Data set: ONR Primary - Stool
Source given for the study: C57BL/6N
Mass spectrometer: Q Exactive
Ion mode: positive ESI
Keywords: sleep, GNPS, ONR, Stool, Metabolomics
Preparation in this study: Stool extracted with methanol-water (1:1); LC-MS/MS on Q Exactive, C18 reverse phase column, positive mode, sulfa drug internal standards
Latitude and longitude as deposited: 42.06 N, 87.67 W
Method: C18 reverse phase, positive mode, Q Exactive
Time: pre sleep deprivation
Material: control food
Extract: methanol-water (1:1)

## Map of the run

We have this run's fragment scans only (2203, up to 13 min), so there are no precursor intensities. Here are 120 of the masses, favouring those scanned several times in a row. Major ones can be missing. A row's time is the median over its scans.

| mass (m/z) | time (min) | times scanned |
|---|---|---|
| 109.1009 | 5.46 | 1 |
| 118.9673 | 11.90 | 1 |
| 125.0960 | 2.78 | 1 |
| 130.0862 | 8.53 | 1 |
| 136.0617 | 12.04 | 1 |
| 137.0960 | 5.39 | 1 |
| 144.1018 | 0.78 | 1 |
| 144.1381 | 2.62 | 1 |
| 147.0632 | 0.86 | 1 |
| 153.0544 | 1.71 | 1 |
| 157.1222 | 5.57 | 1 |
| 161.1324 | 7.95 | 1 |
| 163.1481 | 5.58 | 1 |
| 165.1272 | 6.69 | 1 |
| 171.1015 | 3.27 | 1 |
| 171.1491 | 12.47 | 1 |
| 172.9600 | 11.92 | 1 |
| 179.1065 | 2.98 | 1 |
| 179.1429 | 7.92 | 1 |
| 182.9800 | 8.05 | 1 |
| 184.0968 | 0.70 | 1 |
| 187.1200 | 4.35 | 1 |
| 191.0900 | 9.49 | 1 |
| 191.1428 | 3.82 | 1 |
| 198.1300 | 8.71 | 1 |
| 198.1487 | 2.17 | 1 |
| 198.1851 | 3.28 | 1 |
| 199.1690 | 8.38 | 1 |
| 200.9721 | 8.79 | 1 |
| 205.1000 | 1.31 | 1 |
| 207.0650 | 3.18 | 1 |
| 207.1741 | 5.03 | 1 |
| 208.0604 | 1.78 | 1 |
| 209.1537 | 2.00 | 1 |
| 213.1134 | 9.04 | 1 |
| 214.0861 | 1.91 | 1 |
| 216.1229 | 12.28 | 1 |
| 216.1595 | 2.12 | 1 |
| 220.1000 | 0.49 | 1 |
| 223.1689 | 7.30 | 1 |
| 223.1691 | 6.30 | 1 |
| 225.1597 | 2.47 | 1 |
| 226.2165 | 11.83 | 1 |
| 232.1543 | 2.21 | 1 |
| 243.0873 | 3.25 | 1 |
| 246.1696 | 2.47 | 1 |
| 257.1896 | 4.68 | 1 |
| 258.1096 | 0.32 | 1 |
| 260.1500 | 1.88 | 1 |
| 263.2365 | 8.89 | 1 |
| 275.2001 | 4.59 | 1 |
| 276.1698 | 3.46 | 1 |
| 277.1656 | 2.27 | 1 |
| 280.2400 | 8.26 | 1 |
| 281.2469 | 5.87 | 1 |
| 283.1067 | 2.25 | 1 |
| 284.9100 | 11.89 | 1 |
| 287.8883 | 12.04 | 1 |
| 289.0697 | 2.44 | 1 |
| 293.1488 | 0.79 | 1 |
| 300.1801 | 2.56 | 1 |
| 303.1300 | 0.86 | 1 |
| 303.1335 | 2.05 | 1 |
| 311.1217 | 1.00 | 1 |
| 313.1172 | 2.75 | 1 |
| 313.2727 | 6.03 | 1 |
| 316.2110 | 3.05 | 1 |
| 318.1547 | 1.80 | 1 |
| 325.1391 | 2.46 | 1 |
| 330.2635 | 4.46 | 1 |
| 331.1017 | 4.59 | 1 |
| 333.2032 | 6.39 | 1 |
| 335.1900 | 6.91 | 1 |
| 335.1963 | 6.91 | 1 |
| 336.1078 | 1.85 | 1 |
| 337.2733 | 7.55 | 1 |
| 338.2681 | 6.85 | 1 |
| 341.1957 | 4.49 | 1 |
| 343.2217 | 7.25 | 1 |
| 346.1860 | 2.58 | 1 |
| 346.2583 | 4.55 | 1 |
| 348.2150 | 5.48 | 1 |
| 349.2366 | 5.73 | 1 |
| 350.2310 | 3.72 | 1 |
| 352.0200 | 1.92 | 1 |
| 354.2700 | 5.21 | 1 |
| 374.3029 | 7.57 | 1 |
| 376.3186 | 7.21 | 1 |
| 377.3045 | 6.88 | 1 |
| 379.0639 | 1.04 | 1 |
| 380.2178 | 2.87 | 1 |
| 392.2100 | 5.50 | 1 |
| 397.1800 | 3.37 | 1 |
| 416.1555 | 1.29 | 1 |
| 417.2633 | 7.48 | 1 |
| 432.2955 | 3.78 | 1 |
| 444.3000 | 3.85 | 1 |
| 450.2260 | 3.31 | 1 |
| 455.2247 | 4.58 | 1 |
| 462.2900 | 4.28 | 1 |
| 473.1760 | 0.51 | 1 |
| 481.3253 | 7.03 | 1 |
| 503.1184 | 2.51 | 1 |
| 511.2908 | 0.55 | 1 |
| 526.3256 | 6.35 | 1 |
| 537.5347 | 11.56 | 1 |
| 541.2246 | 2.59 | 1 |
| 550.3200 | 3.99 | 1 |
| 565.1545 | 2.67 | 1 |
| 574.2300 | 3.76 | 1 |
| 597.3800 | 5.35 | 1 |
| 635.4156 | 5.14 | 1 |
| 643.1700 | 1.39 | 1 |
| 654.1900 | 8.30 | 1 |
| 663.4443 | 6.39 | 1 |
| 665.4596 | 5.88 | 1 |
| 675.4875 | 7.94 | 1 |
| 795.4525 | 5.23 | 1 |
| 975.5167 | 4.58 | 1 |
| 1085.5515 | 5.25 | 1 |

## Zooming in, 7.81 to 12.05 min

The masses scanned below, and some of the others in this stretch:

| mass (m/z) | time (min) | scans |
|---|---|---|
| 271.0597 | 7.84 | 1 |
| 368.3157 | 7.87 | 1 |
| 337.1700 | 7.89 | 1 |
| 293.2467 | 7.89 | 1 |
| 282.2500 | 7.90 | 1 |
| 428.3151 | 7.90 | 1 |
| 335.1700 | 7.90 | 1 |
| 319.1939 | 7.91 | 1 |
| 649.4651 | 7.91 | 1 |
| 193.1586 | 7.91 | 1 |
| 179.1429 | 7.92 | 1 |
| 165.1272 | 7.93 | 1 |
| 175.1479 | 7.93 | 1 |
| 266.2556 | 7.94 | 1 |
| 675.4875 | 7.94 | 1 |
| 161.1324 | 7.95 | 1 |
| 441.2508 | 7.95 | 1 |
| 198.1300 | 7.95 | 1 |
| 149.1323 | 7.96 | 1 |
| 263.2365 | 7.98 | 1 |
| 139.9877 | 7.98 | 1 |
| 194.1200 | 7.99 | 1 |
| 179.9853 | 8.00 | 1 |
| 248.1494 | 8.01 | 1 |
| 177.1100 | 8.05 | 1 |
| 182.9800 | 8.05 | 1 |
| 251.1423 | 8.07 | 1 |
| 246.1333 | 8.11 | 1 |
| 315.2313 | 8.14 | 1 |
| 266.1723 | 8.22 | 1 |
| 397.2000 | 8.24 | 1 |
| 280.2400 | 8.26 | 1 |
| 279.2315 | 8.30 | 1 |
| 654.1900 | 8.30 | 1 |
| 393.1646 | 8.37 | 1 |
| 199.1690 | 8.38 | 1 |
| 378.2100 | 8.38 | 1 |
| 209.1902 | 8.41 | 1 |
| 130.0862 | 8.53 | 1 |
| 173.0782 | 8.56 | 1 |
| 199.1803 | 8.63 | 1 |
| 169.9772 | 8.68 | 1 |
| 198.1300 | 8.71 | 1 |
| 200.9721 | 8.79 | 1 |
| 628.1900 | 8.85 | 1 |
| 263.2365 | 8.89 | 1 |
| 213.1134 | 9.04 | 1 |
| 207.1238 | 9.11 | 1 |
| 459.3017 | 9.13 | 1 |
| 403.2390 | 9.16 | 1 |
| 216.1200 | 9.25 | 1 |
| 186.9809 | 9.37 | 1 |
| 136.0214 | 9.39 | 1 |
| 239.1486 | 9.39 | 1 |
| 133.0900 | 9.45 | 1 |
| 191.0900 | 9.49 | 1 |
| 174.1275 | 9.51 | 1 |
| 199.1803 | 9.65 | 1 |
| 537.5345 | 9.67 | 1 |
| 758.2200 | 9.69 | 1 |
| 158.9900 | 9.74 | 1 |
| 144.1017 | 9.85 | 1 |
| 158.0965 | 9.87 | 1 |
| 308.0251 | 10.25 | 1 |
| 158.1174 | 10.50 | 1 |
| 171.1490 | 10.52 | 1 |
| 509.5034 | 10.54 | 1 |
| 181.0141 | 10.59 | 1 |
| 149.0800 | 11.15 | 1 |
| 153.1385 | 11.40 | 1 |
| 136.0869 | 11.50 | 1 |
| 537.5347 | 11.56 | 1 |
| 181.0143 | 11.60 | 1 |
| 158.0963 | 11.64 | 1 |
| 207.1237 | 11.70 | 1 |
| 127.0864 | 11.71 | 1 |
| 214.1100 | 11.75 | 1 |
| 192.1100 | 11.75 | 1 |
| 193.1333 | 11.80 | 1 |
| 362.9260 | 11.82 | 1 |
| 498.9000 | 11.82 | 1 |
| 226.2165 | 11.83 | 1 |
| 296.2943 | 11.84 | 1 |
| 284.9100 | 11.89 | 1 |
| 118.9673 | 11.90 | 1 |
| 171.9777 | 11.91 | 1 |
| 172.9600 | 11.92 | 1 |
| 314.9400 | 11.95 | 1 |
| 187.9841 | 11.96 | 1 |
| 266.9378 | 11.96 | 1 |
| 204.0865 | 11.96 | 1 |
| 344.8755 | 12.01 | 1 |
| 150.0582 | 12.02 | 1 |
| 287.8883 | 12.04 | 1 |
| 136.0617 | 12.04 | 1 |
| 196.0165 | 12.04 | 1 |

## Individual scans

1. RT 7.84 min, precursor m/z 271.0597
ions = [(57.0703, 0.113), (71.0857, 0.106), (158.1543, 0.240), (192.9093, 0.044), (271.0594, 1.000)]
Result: Ion formula probably C15H11O5+.

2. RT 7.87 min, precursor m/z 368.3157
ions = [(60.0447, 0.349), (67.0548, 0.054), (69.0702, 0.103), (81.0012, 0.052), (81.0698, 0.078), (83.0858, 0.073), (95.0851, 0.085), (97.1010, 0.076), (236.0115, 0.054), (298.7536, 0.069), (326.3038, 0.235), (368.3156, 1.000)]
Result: The ion is C22H42NO3+.
Fragment ions:
- 60.0447: C2H6NO+
- 67.0548: C5H7+
- 69.0702: C5H9+
- 81.0698: C6H9+
- 83.0858: C6H11+
- 95.0851: C7H11+
- 97.1010: C7H13+
- 368.3156: precursor

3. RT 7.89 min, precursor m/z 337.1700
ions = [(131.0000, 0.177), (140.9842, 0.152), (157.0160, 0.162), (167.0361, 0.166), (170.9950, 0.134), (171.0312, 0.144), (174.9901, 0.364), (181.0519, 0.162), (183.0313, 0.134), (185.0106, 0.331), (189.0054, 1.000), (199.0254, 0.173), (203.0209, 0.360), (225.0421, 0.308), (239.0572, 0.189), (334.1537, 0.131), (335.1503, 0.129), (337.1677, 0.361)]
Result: Probably not a sample metabolite as such: nickel adduct ion, NiC15H35O2S+.

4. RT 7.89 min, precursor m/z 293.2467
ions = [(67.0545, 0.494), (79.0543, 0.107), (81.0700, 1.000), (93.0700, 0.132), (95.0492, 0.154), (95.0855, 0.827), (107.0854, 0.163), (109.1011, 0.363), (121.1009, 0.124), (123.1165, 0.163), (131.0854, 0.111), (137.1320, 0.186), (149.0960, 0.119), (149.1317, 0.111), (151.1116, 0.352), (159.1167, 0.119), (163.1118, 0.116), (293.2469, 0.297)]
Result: A weak lead: FA 18:3 methyl ester, C19H32O2, [M+H]+.
Fragment ions:
- 67.0545: C5H7+
- 79.0543: C6H7+
- 81.0700: C6H9+
- 93.0700: C7H9+
- 95.0492: C6H7O+ loss of C13H26O
- 95.0855: C7H11+ loss of C12H22O2
- 107.0854: C8H11+ loss of C11H22O2
- 109.1011: C8H13+ loss of C11H20O2
- 121.1009: C9H13+ loss of C10H20O2
- 123.1165: C9H15+ loss of C10H18O2
- 131.0854: C10H11+
- 137.1320: C10H17+ loss of C9H16O2
- 149.0960: C10H13O+ loss of C9H20O
- 149.1317: C11H17+ loss of C8H16O2
- 151.1116: C10H15O+ loss of C9H18O
- 159.1167: C12H15+
- 163.1118: C11H15O+ loss of C8H18O
- 293.2469: precursor

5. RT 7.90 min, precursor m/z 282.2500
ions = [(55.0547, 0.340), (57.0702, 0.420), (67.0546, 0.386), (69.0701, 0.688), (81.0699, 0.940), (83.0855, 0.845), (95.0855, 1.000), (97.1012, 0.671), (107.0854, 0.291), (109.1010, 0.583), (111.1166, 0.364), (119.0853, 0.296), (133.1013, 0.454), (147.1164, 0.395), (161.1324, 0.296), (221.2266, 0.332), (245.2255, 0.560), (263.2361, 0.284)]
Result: By mass alone: 81.0699 C6H9+, 69.0701 C5H9+, 67.0546 C5H7+, 57.0702 C4H9+, 55.0547 C4H7+.

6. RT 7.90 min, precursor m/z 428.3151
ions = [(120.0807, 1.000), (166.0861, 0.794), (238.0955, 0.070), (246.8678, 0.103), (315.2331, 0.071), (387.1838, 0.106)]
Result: Likely the lipid FA 18:2 amide of phenylalanine (C27H41NO3, [M+H]+).
Fragment ions:
- 120.0807: C8H10N+
- 166.0861: C9H12NO2+

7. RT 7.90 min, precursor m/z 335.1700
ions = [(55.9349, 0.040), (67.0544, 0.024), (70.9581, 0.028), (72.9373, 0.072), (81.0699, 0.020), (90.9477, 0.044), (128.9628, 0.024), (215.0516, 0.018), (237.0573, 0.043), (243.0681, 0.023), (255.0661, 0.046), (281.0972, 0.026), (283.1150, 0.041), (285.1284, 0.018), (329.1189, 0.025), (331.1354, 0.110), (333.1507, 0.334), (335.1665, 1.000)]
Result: By mass alone: 81.0699 C6H9+, 67.0544 C5H7+.

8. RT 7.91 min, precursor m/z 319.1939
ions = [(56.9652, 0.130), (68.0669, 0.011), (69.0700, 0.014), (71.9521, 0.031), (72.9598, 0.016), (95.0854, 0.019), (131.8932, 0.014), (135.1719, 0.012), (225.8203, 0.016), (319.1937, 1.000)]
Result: Probably not a sample metabolite as such: calcium adduct ion, CaC18H31O2+.

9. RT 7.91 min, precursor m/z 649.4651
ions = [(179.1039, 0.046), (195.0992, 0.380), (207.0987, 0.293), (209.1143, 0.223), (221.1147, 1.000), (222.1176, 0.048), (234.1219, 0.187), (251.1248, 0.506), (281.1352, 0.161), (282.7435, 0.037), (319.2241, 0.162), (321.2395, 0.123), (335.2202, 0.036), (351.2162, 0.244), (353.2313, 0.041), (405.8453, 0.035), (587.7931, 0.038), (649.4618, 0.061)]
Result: Ranked ion formulas (unconfirmed): C36H66NaO8+, score 0.27.

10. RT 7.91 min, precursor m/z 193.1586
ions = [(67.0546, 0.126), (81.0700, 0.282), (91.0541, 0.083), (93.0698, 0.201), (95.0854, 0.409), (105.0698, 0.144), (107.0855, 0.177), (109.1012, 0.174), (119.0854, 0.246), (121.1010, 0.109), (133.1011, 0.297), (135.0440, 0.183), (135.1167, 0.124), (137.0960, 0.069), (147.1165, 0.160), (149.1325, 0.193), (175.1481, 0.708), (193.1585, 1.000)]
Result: Level 3: related to the [M+H-2H2O]+ ion of 12-Hydroxy lauric acid, O=C(O)CCCCCCCCCCCO, with +C (+12.0000 Da). That gives C13H21O+.
Fragment ions:
- 67.0546: C5H7+ loss of C8H14O
- 81.0700: C6H9+ loss of C7H12O
- 91.0541: C7H7+ loss of C6H14O
- 93.0698: C7H9+ loss of C6H12O
- 95.0854: C7H11+ loss of C6H10O
- 105.0698: C8H9+ loss of C5H12O
- 107.0855: C8H11+ loss of C5H10O
- 109.1012: C8H13+ loss of C5H8O
- 119.0854: C9H11+ loss of C4H10O
- 121.1010: C9H13+ loss of C4H8O
- 133.1011: C10H13+ loss of C3H8O
- 135.1167: C10H15+ loss of C3H6O
- 137.0960: C9H13O+ loss of C4H8
- 147.1165: C11H15+ loss of C2H6O
- 149.1325: C11H17+ loss of C2H4O
- 175.1481: C13H19+ loss of H2O
- 193.1585: precursor

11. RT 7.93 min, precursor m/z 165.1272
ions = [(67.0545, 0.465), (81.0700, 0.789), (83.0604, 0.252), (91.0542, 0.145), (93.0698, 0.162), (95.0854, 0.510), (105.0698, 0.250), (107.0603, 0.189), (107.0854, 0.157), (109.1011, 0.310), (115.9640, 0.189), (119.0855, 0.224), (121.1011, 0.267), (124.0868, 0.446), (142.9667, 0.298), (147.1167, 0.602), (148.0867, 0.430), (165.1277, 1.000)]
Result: Ranked ion formulas (unconfirmed): C11H17O+, score 0.89. Assuming C11H17O+: assigned ions: 147.1167 C11H15+, 121.1011 C9H13+, 119.0855 C9H11+, 109.1011 C8H13+, 107.0854 C8H11+, 105.0698 C8H9+, 95.0854 C7H11+, 93.0698 C7H9+, 91.0542 C7H7+, 81.0700 C6H9+, 67.0545 C5H7+. Neutral losses: H2O to 147.1167, C2H6O to 119.0855.

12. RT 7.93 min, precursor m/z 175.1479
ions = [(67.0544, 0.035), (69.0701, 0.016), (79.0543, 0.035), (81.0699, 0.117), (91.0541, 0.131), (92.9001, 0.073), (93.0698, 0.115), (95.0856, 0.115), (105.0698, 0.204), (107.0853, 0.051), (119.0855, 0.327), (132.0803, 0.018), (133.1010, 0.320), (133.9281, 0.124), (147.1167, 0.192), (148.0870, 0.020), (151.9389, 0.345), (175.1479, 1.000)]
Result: The ion is C13H19+. Possibly formed in the source.
Fragment ions:
- 67.0544: C5H7+ loss of C8H12
- 69.0701: C5H9+ loss of C8H10
- 79.0543: C6H7+ loss of C7H12
- 81.0699: C6H9+ loss of C7H10
- 91.0541: C7H7+ loss of C6H12
- 93.0698: C7H9+ loss of C6H10
- 95.0856: C7H11+ loss of C6H8
- 105.0698: C8H9+ loss of C5H10
- 107.0853: C8H11+ loss of C5H8
- 119.0855: C9H11+ loss of C4H8
- 133.1010: C10H13+ loss of C3H6
- 147.1167: C11H15+ loss of C2H4
- 175.1479: precursor

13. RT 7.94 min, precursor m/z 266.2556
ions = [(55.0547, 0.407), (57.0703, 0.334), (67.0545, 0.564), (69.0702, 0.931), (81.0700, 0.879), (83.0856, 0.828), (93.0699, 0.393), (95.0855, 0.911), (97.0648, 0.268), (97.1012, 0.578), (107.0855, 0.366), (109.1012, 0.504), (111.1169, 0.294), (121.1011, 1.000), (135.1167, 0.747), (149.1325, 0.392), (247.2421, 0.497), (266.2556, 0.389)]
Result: A weak lead: FA 18:1, C18H34O2, [M+H-H2O]+. The selected precursor is its M+1 isotope peak.

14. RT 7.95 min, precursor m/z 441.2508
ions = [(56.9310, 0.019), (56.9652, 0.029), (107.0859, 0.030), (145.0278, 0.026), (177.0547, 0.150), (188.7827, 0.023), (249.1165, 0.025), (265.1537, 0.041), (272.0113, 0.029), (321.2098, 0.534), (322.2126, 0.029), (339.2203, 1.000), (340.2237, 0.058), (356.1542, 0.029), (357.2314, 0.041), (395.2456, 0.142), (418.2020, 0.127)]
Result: Ranked ion formulas (unconfirmed): C22H38N2O5P+, score 0.19. Neutral losses: CH2O2 to 395.2456.

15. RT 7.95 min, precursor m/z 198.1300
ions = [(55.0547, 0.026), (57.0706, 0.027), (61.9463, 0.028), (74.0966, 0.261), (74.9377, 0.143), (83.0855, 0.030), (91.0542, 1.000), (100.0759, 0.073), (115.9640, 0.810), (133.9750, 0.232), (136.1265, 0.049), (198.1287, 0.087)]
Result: By mass alone: 74.0966 C4H12N+.

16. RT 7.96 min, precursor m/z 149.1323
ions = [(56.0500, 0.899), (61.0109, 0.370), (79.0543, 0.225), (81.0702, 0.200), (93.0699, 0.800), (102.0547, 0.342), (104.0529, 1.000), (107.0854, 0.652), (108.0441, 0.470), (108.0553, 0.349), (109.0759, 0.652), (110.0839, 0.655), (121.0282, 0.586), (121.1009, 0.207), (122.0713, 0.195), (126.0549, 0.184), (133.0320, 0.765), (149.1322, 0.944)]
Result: Ion formula probably C11H17+.

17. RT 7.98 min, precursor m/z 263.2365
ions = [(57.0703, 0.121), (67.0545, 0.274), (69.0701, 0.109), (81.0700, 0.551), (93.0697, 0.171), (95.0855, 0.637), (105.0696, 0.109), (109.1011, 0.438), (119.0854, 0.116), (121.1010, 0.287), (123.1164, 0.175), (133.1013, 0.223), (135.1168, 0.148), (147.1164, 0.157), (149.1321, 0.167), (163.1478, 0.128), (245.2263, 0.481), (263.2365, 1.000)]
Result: The ion is C18H31O+. Likely class: Fatty Acyls.
Fragment ions:
- 57.0703: C4H9+
- 67.0545: C5H7+ loss of C13H24O
- 69.0701: C5H9+ loss of C13H22O
- 81.0700: C6H9+ loss of C12H22O
- 93.0697: C7H9+ loss of C11H22O
- 95.0855: C7H11+ loss of C11H20O
- 105.0696: C8H9+ loss of C10H22O
- 109.1011: C8H13+ loss of C10H18O
- 119.0854: C9H11+ loss of C9H20O
- 121.1010: C9H13+ loss of C9H18O
- 123.1164: C9H15+ loss of C9H16O
- 133.1013: C10H13+ loss of C8H18O
- 135.1168: C10H15+ loss of C8H16O
- 147.1164: C11H15+ loss of C7H16O
- 149.1321: C11H17+ loss of C7H14O
- 163.1478: C12H19+ loss of C6H12O
- 245.2263: C18H29+ loss of H2O
- 263.2365: precursor

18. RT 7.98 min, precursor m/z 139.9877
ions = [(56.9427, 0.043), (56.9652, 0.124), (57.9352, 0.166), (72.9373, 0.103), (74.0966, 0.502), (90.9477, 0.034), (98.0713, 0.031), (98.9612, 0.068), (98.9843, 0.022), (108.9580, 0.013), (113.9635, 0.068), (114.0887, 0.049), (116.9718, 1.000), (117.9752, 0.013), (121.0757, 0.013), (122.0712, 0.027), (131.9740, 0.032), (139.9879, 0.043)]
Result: Likely inorganic or metal-containing ion. A better scan would help confirm this.

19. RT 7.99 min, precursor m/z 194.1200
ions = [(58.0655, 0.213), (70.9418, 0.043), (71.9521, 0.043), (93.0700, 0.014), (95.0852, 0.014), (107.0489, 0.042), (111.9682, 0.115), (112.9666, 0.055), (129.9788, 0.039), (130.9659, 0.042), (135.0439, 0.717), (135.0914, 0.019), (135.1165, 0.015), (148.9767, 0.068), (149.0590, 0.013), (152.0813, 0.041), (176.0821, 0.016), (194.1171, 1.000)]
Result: C11H16NO2+; most likely C11H15NO2 as [M+H]+. No structure assigned.
Possible structures for C11H15NO2 [M+H]+ (probability):
- Butyl 4-aminobenzoate, CCCCOC(=O)c1ccc(N)cc1, p=0.17
- pentyl pyridine-4-carboxylate, CCCCCOC(=O)c1ccncc1, p=0.04
- other, p=0.79
Fragment ions:
- 58.0655: C3H8N+ loss of C8H8O2
- 107.0489: C7H7O+ loss of C4H9NO
- 135.0439: C8H7O2+ loss of C3H9N
- 194.1171: precursor

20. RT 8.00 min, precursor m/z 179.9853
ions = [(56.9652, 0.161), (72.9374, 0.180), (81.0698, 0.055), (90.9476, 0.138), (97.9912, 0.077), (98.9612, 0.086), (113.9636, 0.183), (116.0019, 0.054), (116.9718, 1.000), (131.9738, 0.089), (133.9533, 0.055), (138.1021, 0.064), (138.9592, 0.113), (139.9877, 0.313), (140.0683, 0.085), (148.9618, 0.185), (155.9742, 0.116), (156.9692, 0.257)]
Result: Probably not a sample metabolite as such: iron adduct ion, FeC5H6N3O+.

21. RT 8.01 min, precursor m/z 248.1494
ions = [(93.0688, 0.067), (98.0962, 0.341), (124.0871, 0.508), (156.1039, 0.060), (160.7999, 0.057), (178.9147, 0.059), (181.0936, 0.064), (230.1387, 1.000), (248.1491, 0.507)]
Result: Neutral losses: H2O to 230.1387. By mass alone: 124.0871 C6H10N3+, 98.0962 C6H12N+.

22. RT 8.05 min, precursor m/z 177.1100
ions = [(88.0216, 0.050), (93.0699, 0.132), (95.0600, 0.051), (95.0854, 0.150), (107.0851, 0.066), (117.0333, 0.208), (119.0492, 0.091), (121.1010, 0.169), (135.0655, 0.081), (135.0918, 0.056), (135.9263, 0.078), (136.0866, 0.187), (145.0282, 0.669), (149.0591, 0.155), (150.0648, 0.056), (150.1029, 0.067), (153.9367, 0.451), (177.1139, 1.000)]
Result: By mass alone: 95.0600 C5H7N2+.

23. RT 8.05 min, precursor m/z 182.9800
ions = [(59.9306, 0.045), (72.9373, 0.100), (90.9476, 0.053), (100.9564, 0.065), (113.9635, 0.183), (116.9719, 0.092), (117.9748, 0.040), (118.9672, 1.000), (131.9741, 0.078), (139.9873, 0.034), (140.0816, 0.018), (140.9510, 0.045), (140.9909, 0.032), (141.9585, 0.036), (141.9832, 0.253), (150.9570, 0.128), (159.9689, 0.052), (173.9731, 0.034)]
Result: Likely inorganic or metal-containing ion.

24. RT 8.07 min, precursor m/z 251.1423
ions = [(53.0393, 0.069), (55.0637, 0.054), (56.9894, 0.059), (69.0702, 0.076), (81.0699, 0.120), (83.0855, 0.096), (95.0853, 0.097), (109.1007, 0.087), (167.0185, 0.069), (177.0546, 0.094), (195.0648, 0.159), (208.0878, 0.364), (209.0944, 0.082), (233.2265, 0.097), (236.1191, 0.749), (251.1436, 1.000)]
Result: Ion formula probably C18H19O+.
Fragment ions:
- 53.0393: C4H5+ loss of C14H14O
- 69.0702: C5H9+ loss of C13H10O
- 81.0699: C6H9+ loss of C12H10O
- 83.0855: C6H11+ loss of C12H8O
- 95.0853: C7H11+ loss of C11H8O
- 109.1007: C8H13+ loss of C10H6O
- 208.0878: C15H12O+•
- 236.1191: C17H16O+•
- 251.1436: precursor

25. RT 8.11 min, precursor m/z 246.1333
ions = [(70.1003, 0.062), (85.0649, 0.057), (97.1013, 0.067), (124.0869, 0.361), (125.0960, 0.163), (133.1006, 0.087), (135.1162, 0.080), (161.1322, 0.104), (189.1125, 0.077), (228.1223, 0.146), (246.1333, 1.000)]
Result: Neutral losses: H2O to 228.1223, C6H8O6 to 70.1003. By mass alone: 125.0960 C8H13O+, 124.0869 C6H10N3+, 97.1013 C7H13+, 85.0649 C5H9O+.

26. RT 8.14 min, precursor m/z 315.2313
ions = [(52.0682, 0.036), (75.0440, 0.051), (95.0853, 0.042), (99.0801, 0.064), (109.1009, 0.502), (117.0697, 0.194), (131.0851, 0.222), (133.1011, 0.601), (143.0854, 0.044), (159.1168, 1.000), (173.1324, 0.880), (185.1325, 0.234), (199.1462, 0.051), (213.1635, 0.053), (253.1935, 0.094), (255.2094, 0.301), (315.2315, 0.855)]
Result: The ion is C21H31O2+. Likely class: Prenol lipids.
Fragment ions:
- 75.0440: C3H7O2+
- 95.0853: C7H11+
- 99.0801: C6H11O+
- 109.1009: C8H13+
- 117.0697: C9H9+ loss of C12H22O2
- 131.0851: C10H11+ loss of C11H20O2
- 133.1011: C10H13+ loss of C11H18O2
- 143.0854: C11H11+ loss of C10H20O2
- 159.1168: C12H15+ loss of C9H16O2
- 173.1324: C13H17+ loss of C8H14O2
- 185.1325: C14H17+ loss of C7H14O2
- 213.1635: C16H21+ loss of C5H10O2
- 315.2315: precursor

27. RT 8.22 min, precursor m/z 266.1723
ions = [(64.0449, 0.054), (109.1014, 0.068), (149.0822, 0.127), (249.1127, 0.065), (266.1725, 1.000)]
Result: Ion formula probably C13H25NNaO3+. Another ion of the same compound would help confirm this.

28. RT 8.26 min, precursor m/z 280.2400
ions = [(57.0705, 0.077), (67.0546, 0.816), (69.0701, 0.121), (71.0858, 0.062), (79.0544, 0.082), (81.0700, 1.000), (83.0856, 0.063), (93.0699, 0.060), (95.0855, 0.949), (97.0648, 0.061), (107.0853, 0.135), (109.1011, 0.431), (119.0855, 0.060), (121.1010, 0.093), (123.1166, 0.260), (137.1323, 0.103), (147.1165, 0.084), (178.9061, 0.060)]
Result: By mass alone: 147.1165 C11H15+, 137.1323 C10H17+, 123.1166 C9H15+, 121.1010 C9H13+, 119.0855 C9H11+, 109.1011 C8H13+, 107.0853 C8H11+, 97.0648 C6H9O+, 95.0855 C7H11+, 93.0699 C7H9+, 83.0856 C6H11+, 81.0700 C6H9+, 79.0544 C6H7+, 71.0858 C5H11+, 69.0701 C5H9+, 67.0546 C5H7+, 57.0705 C4H9+.

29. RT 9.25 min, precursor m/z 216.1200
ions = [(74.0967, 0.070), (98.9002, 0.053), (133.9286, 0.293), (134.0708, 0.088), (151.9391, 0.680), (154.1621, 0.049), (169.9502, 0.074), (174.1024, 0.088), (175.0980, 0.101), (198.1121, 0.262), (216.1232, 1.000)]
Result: By mass alone: 134.0708 C7H8N3+, 74.0967 C4H12N+.

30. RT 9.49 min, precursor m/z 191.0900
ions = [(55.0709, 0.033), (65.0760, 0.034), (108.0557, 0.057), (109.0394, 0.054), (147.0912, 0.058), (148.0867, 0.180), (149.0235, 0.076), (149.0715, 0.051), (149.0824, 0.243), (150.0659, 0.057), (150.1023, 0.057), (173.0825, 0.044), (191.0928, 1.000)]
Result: By mass alone: 149.0824 C7H9N4+, 109.0394 C5H5N2O+, 108.0557 C5H6N3+.

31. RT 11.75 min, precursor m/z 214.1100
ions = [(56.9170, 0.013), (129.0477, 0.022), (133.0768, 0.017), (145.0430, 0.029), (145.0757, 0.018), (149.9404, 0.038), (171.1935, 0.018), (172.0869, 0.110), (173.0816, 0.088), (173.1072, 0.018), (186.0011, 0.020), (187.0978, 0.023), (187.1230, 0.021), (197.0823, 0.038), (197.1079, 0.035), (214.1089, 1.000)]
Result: By mass alone: 173.1072 C11H13N2+, 172.0869 C10H10N3+, 145.0757 C9H9N2+.

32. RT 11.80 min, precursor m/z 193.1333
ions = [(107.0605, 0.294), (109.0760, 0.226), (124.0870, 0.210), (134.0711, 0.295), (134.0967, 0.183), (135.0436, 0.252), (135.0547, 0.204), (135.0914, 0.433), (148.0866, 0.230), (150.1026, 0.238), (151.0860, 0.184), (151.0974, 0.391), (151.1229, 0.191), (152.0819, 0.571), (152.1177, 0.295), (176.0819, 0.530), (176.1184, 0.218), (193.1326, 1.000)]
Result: C11H17N2O+; most likely C11H16N2O as [M+H]+. No structure assigned.

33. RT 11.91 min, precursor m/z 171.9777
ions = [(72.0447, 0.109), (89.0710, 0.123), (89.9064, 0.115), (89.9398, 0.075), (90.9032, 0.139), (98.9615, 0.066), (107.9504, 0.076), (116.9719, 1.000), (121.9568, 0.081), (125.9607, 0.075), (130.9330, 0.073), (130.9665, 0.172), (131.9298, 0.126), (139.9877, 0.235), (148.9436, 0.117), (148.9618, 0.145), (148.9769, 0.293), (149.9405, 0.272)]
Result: Likely inorganic or metal-containing ion.

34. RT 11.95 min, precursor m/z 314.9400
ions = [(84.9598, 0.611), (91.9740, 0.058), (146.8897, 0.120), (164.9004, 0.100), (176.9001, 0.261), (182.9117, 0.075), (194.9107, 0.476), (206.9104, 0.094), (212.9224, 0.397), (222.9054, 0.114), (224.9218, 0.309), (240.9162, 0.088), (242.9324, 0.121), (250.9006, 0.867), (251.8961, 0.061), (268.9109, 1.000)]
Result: Likely inorganic or metal-containing ion.

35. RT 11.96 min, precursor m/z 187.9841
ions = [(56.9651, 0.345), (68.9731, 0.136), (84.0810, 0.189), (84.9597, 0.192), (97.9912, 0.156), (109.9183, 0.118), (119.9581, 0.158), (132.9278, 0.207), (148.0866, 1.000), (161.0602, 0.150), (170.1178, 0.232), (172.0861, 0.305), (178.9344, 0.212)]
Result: No annotation.

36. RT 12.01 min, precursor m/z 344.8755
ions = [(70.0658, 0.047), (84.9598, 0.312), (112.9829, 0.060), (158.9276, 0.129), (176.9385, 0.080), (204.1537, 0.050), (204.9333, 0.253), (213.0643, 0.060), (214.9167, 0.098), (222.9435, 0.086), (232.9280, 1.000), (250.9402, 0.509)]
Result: Likely inorganic or metal-containing ion.

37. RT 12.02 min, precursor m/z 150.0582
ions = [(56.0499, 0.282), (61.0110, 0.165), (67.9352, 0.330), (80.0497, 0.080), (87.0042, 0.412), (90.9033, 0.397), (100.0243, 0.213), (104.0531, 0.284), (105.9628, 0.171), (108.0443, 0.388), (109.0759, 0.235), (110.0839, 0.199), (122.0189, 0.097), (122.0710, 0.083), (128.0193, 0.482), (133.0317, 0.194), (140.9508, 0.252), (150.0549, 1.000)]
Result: Ion formula probably C5H12NO2S+.

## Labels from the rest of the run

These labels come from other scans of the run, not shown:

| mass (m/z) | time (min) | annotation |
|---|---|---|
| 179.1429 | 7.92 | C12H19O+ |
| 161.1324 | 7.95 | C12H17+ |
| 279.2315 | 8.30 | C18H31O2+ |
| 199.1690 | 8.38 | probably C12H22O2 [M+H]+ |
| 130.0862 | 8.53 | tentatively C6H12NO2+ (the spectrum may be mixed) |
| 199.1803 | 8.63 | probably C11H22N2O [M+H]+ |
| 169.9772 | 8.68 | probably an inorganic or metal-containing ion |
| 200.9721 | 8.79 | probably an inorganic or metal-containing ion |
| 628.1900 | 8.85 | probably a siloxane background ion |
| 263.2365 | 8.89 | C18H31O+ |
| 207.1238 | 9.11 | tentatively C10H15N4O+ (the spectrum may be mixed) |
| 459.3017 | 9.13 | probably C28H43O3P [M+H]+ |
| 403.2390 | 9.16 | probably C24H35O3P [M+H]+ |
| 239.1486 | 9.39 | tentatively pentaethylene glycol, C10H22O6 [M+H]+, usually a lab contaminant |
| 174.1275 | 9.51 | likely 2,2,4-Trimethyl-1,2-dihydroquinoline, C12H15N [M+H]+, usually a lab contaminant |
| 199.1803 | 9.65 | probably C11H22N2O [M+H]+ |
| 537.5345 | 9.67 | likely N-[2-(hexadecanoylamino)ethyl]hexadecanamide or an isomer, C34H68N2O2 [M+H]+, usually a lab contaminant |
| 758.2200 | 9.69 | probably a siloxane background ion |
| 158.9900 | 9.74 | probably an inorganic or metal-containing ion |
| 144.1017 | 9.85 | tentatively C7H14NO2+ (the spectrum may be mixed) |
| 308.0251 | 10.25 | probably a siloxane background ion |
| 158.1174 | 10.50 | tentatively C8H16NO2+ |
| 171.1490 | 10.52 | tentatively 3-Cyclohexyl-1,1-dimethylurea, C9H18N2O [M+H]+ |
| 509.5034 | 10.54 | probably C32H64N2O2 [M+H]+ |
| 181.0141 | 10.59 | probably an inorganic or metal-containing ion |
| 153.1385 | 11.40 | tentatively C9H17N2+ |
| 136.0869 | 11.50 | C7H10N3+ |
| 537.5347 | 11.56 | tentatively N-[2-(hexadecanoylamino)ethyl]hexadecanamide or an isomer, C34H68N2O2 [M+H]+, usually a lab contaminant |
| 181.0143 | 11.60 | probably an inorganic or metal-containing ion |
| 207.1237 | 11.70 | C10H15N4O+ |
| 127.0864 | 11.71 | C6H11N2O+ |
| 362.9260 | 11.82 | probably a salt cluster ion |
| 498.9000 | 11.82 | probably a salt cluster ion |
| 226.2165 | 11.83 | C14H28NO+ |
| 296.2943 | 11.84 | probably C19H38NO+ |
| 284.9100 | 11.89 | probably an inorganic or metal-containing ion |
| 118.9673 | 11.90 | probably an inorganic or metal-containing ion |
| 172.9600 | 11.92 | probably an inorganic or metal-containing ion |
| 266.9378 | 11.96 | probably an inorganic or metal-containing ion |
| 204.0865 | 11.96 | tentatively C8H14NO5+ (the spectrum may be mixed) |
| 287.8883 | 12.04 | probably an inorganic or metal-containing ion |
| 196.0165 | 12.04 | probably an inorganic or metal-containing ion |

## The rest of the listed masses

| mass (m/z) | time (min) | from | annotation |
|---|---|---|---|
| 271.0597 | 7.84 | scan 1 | tentatively C15H11O5+ |
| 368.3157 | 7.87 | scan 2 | C22H42NO3+ |
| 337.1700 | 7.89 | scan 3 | probably a nickel adduct ion |
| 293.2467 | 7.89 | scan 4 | tentatively FA 18:3 methyl ester, C19H32O2 [M+H]+ |
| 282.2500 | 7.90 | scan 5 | not assigned |
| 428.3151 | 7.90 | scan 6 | likely FA 18:2 amide of phenylalanine, C27H41NO3 [M+H]+ |
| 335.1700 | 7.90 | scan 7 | not assigned |
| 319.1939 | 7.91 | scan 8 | probably a calcium adduct ion |
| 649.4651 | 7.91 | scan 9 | not assigned |
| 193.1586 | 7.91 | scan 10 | C13H21O+ |
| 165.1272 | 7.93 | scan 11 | not assigned |
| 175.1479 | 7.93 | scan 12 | C13H19+ |
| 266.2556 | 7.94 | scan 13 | perhaps an isotope peak of C18H33O+ |
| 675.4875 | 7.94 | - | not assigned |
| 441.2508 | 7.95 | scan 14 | not assigned |
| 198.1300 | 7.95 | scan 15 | not assigned |
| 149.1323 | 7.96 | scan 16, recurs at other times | tentatively C11H17+ (perhaps background, or a peak's tail) |
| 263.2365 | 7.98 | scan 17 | C18H31O+ |
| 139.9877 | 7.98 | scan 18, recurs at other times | probably an inorganic or metal-containing ion (perhaps background, or a peak's tail) |
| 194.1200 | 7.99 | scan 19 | probably C11H15NO2 [M+H]+ |
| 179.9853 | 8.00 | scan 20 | probably an iron adduct ion |
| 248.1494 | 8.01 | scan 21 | not assigned |
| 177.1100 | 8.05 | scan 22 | not assigned |
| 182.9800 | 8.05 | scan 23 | probably an inorganic or metal-containing ion |
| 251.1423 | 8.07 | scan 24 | tentatively C18H19O+ |
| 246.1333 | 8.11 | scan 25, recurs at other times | not assigned (perhaps background, or a peak's tail) |
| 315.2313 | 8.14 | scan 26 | C21H31O2+ |
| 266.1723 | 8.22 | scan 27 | tentatively C13H25NNaO3+ |
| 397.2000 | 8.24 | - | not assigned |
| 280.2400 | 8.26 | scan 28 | not assigned |
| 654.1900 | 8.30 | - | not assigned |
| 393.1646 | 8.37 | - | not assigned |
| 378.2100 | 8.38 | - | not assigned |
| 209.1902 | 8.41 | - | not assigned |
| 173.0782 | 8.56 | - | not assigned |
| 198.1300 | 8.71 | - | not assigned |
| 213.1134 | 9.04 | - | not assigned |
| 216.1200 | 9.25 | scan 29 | not assigned |
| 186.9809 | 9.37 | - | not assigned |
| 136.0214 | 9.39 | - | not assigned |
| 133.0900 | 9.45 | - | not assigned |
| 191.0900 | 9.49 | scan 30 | not assigned |
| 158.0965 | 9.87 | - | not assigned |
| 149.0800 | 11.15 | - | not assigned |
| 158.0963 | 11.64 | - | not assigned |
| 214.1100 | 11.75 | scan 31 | not assigned |
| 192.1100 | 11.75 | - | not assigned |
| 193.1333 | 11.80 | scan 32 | probably C11H16N2O [M+H]+ |
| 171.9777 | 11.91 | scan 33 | probably an inorganic or metal-containing ion |
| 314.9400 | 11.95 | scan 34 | probably an inorganic or metal-containing ion |
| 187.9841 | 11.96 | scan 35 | not assigned |
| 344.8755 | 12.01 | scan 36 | probably an inorganic or metal-containing ion |
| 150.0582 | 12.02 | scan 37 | tentatively C5H12NO2S+ |
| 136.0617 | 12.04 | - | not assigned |